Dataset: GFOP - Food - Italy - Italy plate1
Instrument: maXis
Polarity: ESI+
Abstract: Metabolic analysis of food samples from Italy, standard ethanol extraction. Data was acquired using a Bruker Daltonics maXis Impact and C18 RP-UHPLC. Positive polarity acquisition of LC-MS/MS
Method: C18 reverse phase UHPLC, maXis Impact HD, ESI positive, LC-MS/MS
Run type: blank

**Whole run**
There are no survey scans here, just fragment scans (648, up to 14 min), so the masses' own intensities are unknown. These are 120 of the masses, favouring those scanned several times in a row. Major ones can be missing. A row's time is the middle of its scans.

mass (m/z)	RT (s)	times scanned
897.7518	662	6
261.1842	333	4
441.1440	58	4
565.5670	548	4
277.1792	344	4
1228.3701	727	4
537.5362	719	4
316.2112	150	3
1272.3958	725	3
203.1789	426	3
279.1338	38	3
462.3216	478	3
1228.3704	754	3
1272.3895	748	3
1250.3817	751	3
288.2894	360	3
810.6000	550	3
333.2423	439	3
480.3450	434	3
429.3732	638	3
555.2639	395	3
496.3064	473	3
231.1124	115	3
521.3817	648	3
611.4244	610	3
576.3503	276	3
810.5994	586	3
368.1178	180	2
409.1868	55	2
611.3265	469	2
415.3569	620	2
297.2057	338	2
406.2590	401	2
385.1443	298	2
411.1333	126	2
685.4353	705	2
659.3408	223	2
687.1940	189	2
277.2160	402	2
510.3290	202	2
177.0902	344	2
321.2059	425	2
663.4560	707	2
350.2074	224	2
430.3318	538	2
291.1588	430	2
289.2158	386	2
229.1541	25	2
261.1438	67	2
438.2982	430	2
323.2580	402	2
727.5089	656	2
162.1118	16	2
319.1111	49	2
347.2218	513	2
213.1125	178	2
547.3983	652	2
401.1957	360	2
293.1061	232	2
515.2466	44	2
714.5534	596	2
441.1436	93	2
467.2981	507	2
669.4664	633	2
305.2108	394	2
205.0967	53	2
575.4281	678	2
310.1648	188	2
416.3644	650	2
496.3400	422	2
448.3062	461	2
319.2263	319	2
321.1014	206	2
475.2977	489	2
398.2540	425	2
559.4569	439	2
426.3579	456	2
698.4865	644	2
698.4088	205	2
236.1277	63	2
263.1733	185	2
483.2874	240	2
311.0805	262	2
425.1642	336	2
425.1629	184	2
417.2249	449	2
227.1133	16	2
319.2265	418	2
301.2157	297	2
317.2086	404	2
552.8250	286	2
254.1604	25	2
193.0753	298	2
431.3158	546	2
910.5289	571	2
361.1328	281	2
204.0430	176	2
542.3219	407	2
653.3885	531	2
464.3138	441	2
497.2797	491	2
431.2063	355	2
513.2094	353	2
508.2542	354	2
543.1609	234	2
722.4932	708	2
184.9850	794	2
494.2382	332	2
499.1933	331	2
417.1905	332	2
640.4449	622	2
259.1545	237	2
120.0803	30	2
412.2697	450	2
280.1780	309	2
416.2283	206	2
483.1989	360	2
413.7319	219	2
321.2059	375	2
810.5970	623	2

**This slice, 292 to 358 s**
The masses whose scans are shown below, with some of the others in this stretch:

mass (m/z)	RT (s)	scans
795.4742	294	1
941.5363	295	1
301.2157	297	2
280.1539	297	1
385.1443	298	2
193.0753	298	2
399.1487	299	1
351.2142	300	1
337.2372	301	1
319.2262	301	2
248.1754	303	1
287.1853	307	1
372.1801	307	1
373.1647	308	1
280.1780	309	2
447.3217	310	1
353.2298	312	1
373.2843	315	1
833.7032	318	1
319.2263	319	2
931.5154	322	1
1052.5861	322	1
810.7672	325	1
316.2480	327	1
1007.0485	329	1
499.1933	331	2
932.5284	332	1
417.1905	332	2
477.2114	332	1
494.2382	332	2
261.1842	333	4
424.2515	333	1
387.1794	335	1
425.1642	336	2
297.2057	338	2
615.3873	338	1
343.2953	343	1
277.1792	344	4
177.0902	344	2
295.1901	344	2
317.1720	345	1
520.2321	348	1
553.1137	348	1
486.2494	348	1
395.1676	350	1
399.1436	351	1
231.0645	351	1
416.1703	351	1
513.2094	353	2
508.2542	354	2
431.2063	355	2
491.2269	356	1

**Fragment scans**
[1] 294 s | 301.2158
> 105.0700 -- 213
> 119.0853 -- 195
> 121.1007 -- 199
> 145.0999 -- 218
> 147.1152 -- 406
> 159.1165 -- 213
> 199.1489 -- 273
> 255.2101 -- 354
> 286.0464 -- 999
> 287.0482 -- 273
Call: Tentative composition C20H29O2+.
Peak formulas, by exact mass:
255.2101 C19H27+
159.1165 C12H15+
147.1152 C11H15+
145.0999 C11H13+
121.1007 C9H13+
119.0853 C9H11+
105.0700 C8H9+

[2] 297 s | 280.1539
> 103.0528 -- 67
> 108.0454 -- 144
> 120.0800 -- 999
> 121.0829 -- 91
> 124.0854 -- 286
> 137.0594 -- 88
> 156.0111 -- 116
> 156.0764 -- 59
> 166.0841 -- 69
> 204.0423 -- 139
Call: Tentative composition C15H22NO4+. This spectrum alone may not be enough to confirm it.
Peak formulas, by exact mass:
137.0594 C8H9O2+
120.0800 C8H10N+
103.0528 C8H7+

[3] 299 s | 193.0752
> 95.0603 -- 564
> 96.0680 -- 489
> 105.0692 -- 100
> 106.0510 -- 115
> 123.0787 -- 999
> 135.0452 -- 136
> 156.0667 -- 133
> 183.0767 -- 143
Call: No annotation.

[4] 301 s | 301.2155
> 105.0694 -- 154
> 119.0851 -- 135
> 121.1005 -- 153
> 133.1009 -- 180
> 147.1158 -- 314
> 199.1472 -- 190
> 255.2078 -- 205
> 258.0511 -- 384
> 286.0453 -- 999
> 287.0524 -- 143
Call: Tentative composition C20H29O2+.

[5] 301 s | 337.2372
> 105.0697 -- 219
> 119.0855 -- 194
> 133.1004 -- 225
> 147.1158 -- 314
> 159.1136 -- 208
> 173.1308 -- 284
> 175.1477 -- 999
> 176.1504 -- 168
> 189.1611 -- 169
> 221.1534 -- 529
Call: C20H33O4+; most likely C20H32O4 as [M+H]+. No structure assigned.
Peak formulas, by exact mass:
221.1534 C14H21O2+
175.1477 C13H19+
173.1308 C13H17+
147.1158 C11H15+
133.1004 C10H13+
119.0855 C9H11+
105.0697 C8H9+

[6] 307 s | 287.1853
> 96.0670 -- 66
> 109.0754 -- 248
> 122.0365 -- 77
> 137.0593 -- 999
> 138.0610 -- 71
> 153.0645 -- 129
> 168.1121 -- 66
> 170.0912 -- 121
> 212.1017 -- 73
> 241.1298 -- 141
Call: Small ions: 109.0754 C6H9N2+.

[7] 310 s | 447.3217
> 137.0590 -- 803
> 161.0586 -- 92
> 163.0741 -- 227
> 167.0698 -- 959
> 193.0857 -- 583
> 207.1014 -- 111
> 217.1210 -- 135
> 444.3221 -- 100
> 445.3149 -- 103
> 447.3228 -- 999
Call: Tentative composition C26H43N2O4+.
Peak formulas, by exact mass:
447.3228 precursor
217.1210 C14H17O2+
207.1014 C12H15O3+
193.0857 C11H13O3+
167.0698 C9H11O3+
163.0741 C10H11O2+
161.0586 C10H9O2+
137.0590 C8H9O2+

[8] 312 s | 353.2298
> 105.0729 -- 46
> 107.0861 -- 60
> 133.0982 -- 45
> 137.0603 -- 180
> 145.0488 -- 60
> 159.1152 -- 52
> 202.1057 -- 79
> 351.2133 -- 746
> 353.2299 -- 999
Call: Small ions: 137.0603 C8H9O2+, 107.0861 C8H11+. Candidate ion formulas, none certain: C20H33O5+, score 0.23.

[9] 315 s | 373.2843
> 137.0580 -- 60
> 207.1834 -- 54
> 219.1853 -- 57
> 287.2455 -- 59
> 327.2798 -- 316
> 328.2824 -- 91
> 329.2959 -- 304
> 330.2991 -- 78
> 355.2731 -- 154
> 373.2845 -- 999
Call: C23H37N2O2+; most likely C23H36N2O2 as [M+H]+. No structure assigned.
Peak formulas, by exact mass:
373.2845 precursor
355.2731 C23H35N2O+
329.2959 C22H37N2+
327.2798 C22H35N2+
287.2455 C19H31N2+
219.1853 C14H23N2+
207.1834 C13H23N2+

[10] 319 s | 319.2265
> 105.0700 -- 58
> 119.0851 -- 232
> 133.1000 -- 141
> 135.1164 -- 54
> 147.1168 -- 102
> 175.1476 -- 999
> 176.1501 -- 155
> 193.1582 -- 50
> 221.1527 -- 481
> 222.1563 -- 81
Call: The ion is C20H31O3+.
Peak formulas, by exact mass:
221.1527 C14H21O2+
193.1582 C13H21O+
175.1476 C13H19+
147.1168 C11H15+
135.1164 C10H15+
133.1000 C10H13+
119.0851 C9H11+
105.0700 C8H9+

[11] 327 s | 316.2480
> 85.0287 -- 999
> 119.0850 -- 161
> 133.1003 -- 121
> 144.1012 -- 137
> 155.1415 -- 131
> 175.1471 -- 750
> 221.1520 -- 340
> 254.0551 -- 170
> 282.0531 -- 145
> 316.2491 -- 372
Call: Lipid: CAR 10:0 (C17H33NO4, [M+H]+).
Peak formulas, by exact mass:
316.2491 precursor
221.1520 C14H21O2+
155.1415 C10H19O+
144.1012 C7H14NO2+
133.1003 C10H13+
119.0850 C9H11+
85.0287 C4H5O2+

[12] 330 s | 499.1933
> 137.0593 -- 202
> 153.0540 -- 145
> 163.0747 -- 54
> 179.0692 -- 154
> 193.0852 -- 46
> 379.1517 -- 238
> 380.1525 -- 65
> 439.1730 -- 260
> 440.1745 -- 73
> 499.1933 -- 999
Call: Tentatively COc1cc(CCC(CC(CCc2cc(O)c(O)c(OC)c2)OC(C)=O)OC(C)=O)ccc1O (C25H32O9, [M+Na]+). Class: Diarylheptanoids.
Peak formulas, by exact mass:
499.1933 precursor
193.0852 C11H13O3+
179.0692 C10H11O3+
163.0747 C10H11O2+
153.0540 C8H9O3+
137.0593 C8H9O2+
Ranked candidates for C25H32O9 [M+Na]+:
COc1cc(CCC(CC(CCc2cc(O)c(O)c(OC)c2)OC(C)=O)OC(C)=O)ccc1O (0.55)
something else (0.45)

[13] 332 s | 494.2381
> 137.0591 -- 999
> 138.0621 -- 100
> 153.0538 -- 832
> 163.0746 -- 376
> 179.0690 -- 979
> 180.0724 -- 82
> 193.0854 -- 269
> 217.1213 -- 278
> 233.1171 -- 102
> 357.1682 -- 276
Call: Appears at about the same time as scan 12, and the two masses fit one molecule, C25H32O9, as [M+Na]+ there and [M+NH4]+ here. [M+NH4]+ of C25H32O9; a weak lead is COc1cc(CCC(CC(CCc2cc(O)c(O)c(OC)c2)OC(C)=O)OC(C)=O)ccc1O or something close to it. Class: Diarylheptanoids.
Peak formulas, by exact mass:
357.1682 C21H25O5+
233.1171 C14H17O3+
217.1213 C14H17O2+
193.0854 C11H13O3+
179.0690 C10H11O3+
163.0746 C10H11O2+
153.0538 C8H9O3+
137.0591 C8H9O2+
Ranked candidates for C25H32O9 [M+NH4]+:
COc1cc(CCC(CC(CCc2cc(O)c(O)c(OC)c2)OC(C)=O)OC(C)=O)ccc1O (0.39)
something else (0.61)

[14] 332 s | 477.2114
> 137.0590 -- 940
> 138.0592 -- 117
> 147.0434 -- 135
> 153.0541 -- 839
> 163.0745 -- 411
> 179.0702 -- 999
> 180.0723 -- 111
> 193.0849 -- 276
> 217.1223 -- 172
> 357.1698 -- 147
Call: Elutes with scan 12, and the two masses fit one molecule, C25H32O9, as [M+Na]+ there and [M+H]+ here. That would make the ion C25H33O9+.
Peak formulas, by exact mass:
357.1698 C21H25O5+
217.1223 C14H17O2+
193.0849 C11H13O3+
179.0702 C10H11O3+
163.0745 C10H11O2+
153.0541 C8H9O3+
147.0434 C9H7O2+
137.0590 C8H9O2+
Ranked candidates for C25H32O9 [M+H]+:
COc1cc(CCC(CC(CCc2cc(O)c(O)c(OC)c2)OC(C)=O)OC(C)=O)ccc1O (0.46)
something else (0.54)

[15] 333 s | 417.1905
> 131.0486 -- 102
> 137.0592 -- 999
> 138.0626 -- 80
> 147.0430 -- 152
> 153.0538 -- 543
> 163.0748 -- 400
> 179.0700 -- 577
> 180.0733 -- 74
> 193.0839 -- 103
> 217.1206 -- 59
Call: The ion is C23H29O7+. Class: Diarylheptanoids.
Peak formulas, by exact mass:
217.1206 C14H17O2+
193.0839 C11H13O3+
179.0700 C10H11O3+
163.0748 C10H11O2+
153.0538 C8H9O3+
147.0430 C9H7O2+
137.0592 C8H9O2+
131.0486 C9H7O+

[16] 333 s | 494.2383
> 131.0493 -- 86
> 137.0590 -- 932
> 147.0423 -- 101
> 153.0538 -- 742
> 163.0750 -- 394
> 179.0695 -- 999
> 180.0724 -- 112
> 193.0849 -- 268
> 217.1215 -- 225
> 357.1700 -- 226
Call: Appears at about the same time as scan 12, and together they fit one molecule, C25H32O9, as [M+Na]+ there and [M+NH4]+ here. [M+NH4]+ of C25H32O9; a weak lead is COc1cc(CCC(CC(CCc2cc(O)c(O)c(OC)c2)OC(C)=O)OC(C)=O)ccc1O or something close to it. Class: Diarylheptanoids.
Peak formulas, by exact mass:
357.1700 C21H25O5+
217.1215 C14H17O2+
193.0849 C11H13O3+
179.0695 C10H11O3+
163.0750 C10H11O2+
153.0538 C8H9O3+
137.0590 C8H9O2+
131.0493 C9H7O+
Ranked candidates for C25H32O9 [M+NH4]+:
COc1cc(CCC(CC(CCc2cc(O)c(O)c(OC)c2)OC(C)=O)OC(C)=O)ccc1O (0.39)
something else (0.61)

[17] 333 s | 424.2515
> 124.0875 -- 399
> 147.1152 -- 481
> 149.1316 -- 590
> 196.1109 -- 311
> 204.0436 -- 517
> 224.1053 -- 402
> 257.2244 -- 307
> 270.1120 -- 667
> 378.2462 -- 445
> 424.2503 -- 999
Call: C23H38NO4S+; most likely C23H37NO4S as [M+H]+. No structure assigned.
Peak formulas, by exact mass:
424.2503 precursor
378.2462 C22H36NO2S+
257.2244 C19H29+
224.1053 C15H14NO+
196.1109 C14H14N+
149.1316 C11H17+

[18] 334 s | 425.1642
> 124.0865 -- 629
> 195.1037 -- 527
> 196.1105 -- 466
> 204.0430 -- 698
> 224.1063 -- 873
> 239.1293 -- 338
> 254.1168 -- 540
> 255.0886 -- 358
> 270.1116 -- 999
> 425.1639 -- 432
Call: Candidate ion formulas, none certain: C22H25N4O3S+, score 0.26.

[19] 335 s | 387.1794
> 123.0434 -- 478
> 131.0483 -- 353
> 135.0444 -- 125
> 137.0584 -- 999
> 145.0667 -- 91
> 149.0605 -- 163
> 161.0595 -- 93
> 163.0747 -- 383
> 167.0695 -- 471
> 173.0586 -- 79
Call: The ion is C22H27O6+. Class: Diarylheptanoids.
Peak formulas, by exact mass:
173.0586 C11H9O2+
167.0695 C9H11O3+
163.0747 C10H11O2+
161.0595 C10H9O2+
137.0584 C8H9O2+
135.0444 C8H7O2+
131.0483 C9H7O+
123.0434 C7H7O2+
Ranked candidates:
COc1cc(CCC(C=CCCc2ccc(O)c(O)c2)OC(C)=O)ccc1O as [M+H]+ (in silico) (0.09)
COc1cc(CCC(CC(O)CCc2ccc(O)c(O)c2)OC(C)=O)ccc1O as [M+H-H2O]+ (in silico) (0.03)
something else (0.88)

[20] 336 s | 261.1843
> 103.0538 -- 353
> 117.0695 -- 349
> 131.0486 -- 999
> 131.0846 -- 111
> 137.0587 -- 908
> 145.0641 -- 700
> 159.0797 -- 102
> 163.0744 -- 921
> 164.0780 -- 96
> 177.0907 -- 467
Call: The ion is C17H25O2+. Class: Phenols.
Peak formulas, by exact mass:
177.0907 C11H13O2+
163.0744 C10H11O2+
159.0797 C11H11O+
145.0641 C10H9O+
137.0587 C8H9O2+
131.0846 C10H11+
131.0486 C9H7O+
117.0695 C9H9+
103.0538 C8H7+

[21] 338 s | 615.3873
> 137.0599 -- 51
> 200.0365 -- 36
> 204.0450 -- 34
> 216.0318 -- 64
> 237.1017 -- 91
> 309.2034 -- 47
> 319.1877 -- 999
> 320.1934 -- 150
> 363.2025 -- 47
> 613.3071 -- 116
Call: C34H56NaO8+; most likely C17H28O4 as [2M+Na]+. No structure assigned. Another ion of the same compound would help confirm this.
Peak formulas, by exact mass:
363.2025 C17H31O8+
137.0599 C8H9O2+

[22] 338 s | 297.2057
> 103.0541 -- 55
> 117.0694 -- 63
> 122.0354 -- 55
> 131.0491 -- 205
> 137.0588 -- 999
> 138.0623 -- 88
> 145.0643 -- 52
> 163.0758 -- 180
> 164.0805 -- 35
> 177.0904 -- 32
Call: Elutes with scan 21, and the two masses fit one molecule, C17H28O4, as [2M+Na]+ there and [M+H]+ here. [M+H]+ of C17H28O4; a weak lead is [6]-Gingerdiol, CCCCCC(O)CC(O)CCc1ccc(O)c(OC)c1 or something close to it. Class: Phenols.
Peak formulas, by exact mass:
163.0758 C10H11O2+
145.0643 C10H9O+
137.0588 C8H9O2+
131.0491 C9H7O+
117.0694 C9H9+
103.0541 C8H7+

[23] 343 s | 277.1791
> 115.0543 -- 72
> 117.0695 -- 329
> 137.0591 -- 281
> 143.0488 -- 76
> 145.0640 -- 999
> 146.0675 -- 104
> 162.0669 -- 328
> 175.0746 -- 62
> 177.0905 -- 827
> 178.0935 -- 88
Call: C17H26O4, seen as [M+H-H2O]+. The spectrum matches 6-Gingerol, CCCCCC(O)CC(=O)CCc1ccc(O)c(OC)c1 (MSI level 2).
Peak formulas, by exact mass:
177.0905 C11H13O2+
175.0746 C11H11O2+
162.0669 C10H10O2+•
145.0640 C10H9O+
143.0488 C10H7O+
137.0591 C8H9O2+
117.0695 C9H9+
115.0543 C9H7+

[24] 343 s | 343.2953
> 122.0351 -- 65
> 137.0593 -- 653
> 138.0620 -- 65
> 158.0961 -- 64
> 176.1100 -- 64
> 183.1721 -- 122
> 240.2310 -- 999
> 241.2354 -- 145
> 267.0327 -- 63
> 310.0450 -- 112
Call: The ion is C19H39N2O3+. Class: Carboxylic acids and derivatives.
Peak formulas, by exact mass:
240.2310 C15H30NO+
158.0961 C11H12N+
137.0593 C8H9O2+

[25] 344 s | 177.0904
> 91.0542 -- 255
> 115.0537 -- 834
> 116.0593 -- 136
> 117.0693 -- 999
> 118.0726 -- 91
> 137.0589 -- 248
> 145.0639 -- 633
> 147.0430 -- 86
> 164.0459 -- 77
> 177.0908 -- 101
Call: The ion is C11H13O2+.
Peak formulas, by exact mass:
177.0908 precursor
147.0430 C9H7O2+
145.0639 C10H9O+
137.0589 C8H9O2+
117.0693 C9H9+
115.0537 C9H7+
91.0542 C7H7+

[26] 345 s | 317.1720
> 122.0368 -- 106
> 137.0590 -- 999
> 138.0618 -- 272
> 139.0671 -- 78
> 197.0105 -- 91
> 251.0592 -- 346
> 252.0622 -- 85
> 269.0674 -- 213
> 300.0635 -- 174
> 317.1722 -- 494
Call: C17H26NaO4+; most likely C17H26O4 as [M+Na]+. No structure assigned. Class: Phenols. Another ion of the same compound would help confirm this.
Peak formulas, by exact mass:
317.1722 precursor
137.0590 C8H9O2+
122.0368 C7H6O2+•

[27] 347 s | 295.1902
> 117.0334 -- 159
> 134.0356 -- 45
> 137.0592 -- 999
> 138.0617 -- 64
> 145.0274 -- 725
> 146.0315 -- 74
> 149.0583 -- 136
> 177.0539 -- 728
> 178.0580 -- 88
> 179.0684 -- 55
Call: Appears at about the same time as scan 23, and the two masses fit one molecule, C17H26O4, as [M+H-H2O]+ there and [M+H]+ here. The ion is then C17H27O4+.
Peak formulas, by exact mass:
179.0684 C10H11O3+
149.0583 C9H9O2+
145.0274 C9H5O2+
137.0592 C8H9O2+
117.0334 C8H5O+
Ranked candidates for C17H26O4 [M+H]+:
6-Gingerol, CCCCCC(O)CC(=O)CCc1ccc(O)c(OC)c1 (0.20)
something else (0.80)

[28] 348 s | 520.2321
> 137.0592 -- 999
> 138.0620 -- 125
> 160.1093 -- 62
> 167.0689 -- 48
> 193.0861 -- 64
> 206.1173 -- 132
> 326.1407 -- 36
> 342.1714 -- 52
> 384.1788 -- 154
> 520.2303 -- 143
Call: Candidate ion formulas, none certain: C22H38N3O9S+, score 0.16.

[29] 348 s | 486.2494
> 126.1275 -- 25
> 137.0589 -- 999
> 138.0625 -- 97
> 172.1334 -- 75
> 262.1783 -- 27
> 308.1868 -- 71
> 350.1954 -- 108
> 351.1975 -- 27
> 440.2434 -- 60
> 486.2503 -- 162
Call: Small ions: 172.1334 C9H18NO2+. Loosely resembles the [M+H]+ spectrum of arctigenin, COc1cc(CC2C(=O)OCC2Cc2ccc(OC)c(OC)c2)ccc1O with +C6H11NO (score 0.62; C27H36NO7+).

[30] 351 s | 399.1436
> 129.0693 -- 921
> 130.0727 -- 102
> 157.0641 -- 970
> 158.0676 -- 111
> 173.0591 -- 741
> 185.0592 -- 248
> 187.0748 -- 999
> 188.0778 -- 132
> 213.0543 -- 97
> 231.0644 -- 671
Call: [M+H]+ of Deoxypodophyllotoxin (C22H22O7); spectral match. COc1cc(C2c3cc4c(cc3CC3COC(=O)C32)OCO4)cc(OC)c1OC. (Lignans, neolignans and related compounds > Lignan lactones).
Peak formulas, by exact mass:
231.0644 C13H11O4+ from *C1c2cc3c(cc2CC2COC(=O)C21)OCO3
213.0543 C13H9O3+
187.0748 C12H11O2+
185.0592 C12H9O2+
173.0591 C11H9O2+
157.0641 C11H9O+
129.0693 C10H9+

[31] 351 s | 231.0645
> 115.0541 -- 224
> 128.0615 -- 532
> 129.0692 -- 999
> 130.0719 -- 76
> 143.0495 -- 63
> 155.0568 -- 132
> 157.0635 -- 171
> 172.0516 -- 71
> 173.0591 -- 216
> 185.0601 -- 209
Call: The ion is C13H11O4+.
Peak formulas, by exact mass:
185.0601 C12H9O2+
173.0591 C11H9O2+
157.0635 C11H9O+
143.0495 C10H7O+
129.0692 C10H9+
128.0615 C10H8+•
115.0541 C9H7+

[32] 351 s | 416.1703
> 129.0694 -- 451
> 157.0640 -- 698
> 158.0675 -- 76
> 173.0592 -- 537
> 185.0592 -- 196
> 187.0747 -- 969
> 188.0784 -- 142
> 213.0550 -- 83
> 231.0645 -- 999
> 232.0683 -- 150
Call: Elutes with scan 30, and the two masses fit one molecule, C22H22O7, as [M+H]+ there and [M+NH4]+ here. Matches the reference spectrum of Deoxypodophyllotoxin. Formula C22H22O7, ion [M+NH4]+, structure O(C)c1cc(C2c3cc4c(cc3CC3COC(=O)C32)OCO4)cc(OC)c1OC. (Lignans, neolignans and related compounds / Lignan lactones).
Peak formulas, by exact mass:
231.0645 C13H11O4+ from *C1c2cc3c(cc2CC2COC(=O)C21)OCO3
187.0747 C12H11O2+
185.0592 C12H9O2+
173.0592 C11H9O2+
157.0640 C11H9O+
129.0694 C10H9+

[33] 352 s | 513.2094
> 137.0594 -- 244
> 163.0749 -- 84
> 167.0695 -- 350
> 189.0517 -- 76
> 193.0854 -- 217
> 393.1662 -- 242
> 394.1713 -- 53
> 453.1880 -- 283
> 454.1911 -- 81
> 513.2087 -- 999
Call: Tentatively COc1cc(CCC(CC(CCc2cc(OC)c(O)c(OC)c2)OC(C)=O)OC(C)=O)ccc1O (C26H34O9, [M+Na]+). Class: Diarylheptanoids.
Peak formulas, by exact mass:
513.2087 precursor
453.1880 C24H30NaO7+
193.0854 C11H13O3+
189.0517 C9H10NaO3+
167.0695 C9H11O3+
163.0749 C10H11O2+
137.0594 C8H9O2+
Ranked candidates for C26H34O9 [M+Na]+:
COc1cc(CCC(CC(CCc2cc(OC)c(O)c(OC)c2)OC(C)=O)OC(C)=O)ccc1O (0.65)
something else (0.35)

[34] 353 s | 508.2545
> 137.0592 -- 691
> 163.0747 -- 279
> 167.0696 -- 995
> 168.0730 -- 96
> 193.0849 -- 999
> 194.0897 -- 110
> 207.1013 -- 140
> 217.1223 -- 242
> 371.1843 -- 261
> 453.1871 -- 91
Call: Comes out with scan 33, and the two masses fit one molecule, C26H34O9, as [M+Na]+ there and [M+NH4]+ here. Tentatively COc1cc(CCC(CC(CCc2cc(OC)c(O)c(OC)c2)OC(C)=O)OC(C)=O)ccc1O (C26H34O9, [M+NH4]+). Class: Diarylheptanoids.
Peak formulas, by exact mass:
371.1843 C22H27O5+
217.1223 C14H17O2+
207.1013 C12H15O3+
193.0849 C11H13O3+
167.0696 C9H11O3+
163.0747 C10H11O2+
137.0592 C8H9O2+
Ranked candidates for C26H34O9 [M+NH4]+:
COc1cc(CCC(CC(CCc2cc(OC)c(O)c(OC)c2)OC(C)=O)OC(C)=O)ccc1O (0.55)
something else (0.45)

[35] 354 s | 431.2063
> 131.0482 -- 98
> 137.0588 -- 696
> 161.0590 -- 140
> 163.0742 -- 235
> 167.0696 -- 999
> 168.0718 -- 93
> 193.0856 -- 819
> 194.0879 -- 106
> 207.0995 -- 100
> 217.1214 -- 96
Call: The ion is C24H31O7+. Class: Diarylheptanoids.
Peak formulas, by exact mass:
217.1214 C14H17O2+
207.0995 C12H15O3+
193.0856 C11H13O3+
167.0696 C9H11O3+
163.0742 C10H11O2+
161.0590 C10H9O2+
137.0588 C8H9O2+
131.0482 C9H7O+

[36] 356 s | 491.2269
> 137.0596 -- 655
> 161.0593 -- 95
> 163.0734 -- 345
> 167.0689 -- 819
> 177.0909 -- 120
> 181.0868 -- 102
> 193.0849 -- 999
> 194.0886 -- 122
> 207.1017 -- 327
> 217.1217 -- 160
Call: Comes out with scan 33, and together they fit one molecule, C26H34O9, as [M+Na]+ there and [M+H]+ here. Tentatively COc1cc(CCC(CC(CCc2cc(OC)c(O)c(OC)c2)OC(C)=O)OC(C)=O)ccc1O (C26H34O9, [M+H]+). Class: Diarylheptanoids.
Peak formulas, by exact mass:
217.1217 C14H17O2+
207.1017 C12H15O3+
193.0849 C11H13O3+
177.0909 C11H13O2+
167.0689 C9H11O3+
161.0593 C10H9O2+
137.0596 C8H9O2+
Ranked candidates for C26H34O9 [M+H]+:
COc1cc(CCC(CC(CCc2cc(OC)c(O)c(OC)c2)OC(C)=O)OC(C)=O)ccc1O (0.67)
something else (0.33)

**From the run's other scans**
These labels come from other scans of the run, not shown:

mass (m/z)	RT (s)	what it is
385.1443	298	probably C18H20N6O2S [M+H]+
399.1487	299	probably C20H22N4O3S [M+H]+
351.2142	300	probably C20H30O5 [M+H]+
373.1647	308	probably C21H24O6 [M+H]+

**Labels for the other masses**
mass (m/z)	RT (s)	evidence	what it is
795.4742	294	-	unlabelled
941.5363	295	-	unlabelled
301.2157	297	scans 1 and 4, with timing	probably [M+H-2H2O]+ of the molecule that gives 337.2372 (C20H32O4)
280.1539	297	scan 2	tentatively C15H22NO4+
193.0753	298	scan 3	unlabelled
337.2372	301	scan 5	probably C20H32O4 [M+H]+
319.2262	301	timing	probably [M+H-H2O]+ of the molecule that gives 337.2372 (C20H32O4)
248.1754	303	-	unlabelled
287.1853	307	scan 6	unlabelled
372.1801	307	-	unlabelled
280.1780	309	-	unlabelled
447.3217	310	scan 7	tentatively C26H43N2O4+
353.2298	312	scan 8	unlabelled
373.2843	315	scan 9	probably C23H36N2O2 [M+H]+
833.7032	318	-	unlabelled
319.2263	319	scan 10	C20H31O3+
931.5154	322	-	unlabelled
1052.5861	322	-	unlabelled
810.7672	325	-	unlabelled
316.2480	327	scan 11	CAR 10:0, C17H33NO4 [M+H]+
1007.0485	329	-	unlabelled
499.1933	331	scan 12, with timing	probably [M+Na]+ of the molecule that gives 494.2382 (C25H32O9)
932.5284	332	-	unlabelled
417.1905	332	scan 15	C23H29O7+
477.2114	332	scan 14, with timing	probably [M+H]+ of the molecule that gives 494.2382 (C25H32O9)
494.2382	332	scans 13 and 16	tentatively COc1cc(CCC(CC(CCc2cc(O)c(O)c(OC)c2)OC(C)=O)OC(C)=O)ccc1O or an isomer, C25H32O9 [M+NH4]+
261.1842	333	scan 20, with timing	probably [M+H-2H2O]+ of the molecule that gives 297.2057 (tentatively [6]-Gingerdiol or an isomer)
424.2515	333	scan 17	probably C23H37NO4S [M+H]+
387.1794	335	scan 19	C22H27O6+
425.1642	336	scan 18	unlabelled
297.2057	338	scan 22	tentatively [6]-Gingerdiol or an isomer, C17H28O4 [M+H]+
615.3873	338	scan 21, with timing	probably [2M+Na]+ of the molecule that gives 297.2057 (tentatively [6]-Gingerdiol or an isomer)
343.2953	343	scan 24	C19H39N2O3+
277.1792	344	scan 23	putatively 6-Gingerol, C17H26O4 [M+H-H2O]+
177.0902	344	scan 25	C11H13O2+
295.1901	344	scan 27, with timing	probably [M+H]+ of the molecule that gives 277.1792 (putatively 6-Gingerol)
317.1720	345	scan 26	probably C17H26O4 [M+Na]+
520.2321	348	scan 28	unlabelled
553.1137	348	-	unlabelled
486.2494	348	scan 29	unlabelled
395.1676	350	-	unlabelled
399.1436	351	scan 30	putatively Deoxypodophyllotoxin, C22H22O7 [M+H]+
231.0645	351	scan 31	C13H11O4+
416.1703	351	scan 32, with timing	probably [M+NH4]+ of the molecule that gives 399.1436 (putatively Deoxypodophyllotoxin)
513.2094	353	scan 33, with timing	probably [M+Na]+ of the molecule that gives 491.2269 (C26H34O9)
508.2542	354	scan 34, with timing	probably [M+NH4]+ of the molecule that gives 491.2269 (C26H34O9)
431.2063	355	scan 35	C24H31O7+
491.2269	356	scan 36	tentatively COc1cc(CCC(CC(CCc2cc(OC)c(O)c(OC)c2)OC(C)=O)OC(C)=O)ccc1O, C26H34O9 [M+H]+

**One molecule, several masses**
- At 301 s, 3 masses probably come from one molecule, C20H32O4: 337.2372 [M+H]+, 319.2262 [M+H-H2O]+ and 301.2157 [M+H-2H2O]+.
- At 332 s, 3 masses probably come from one molecule, tentatively COc1cc(CCC(CC(CCc2cc(O)c(O)c(OC)c2)OC(C)=O)OC(C)=O)ccc1O or an isomer (C25H32O9): 494.2382 [M+NH4]+, 477.2114 [M+H]+ and 499.1933 [M+Na]+.
- At 338 s, 3 masses probably come from one molecule, tentatively [6]-Gingerdiol or an isomer (C17H28O4): 297.2057 [M+H]+, 261.1842 [M+H-2H2O]+ and 615.3873 [2M+Na]+.
- At 344 s, 2 masses probably come from one molecule, putatively 6-Gingerol (C17H26O4): 277.1792 [M+H-H2O]+ and 295.1901 [M+H]+.
- At 351 s, 2 masses probably come from one molecule, putatively Deoxypodophyllotoxin (C22H22O7): 399.1436 [M+H]+ and 416.1703 [M+NH4]+.
- At 356 s, 3 masses probably come from one molecule, tentatively COc1cc(CCC(CC(CCc2cc(OC)c(O)c(OC)c2)OC(C)=O)OC(C)=O)ccc1O (C26H34O9): 491.2269 [M+H]+, 513.2094 [M+Na]+ and 508.2542 [M+NH4]+.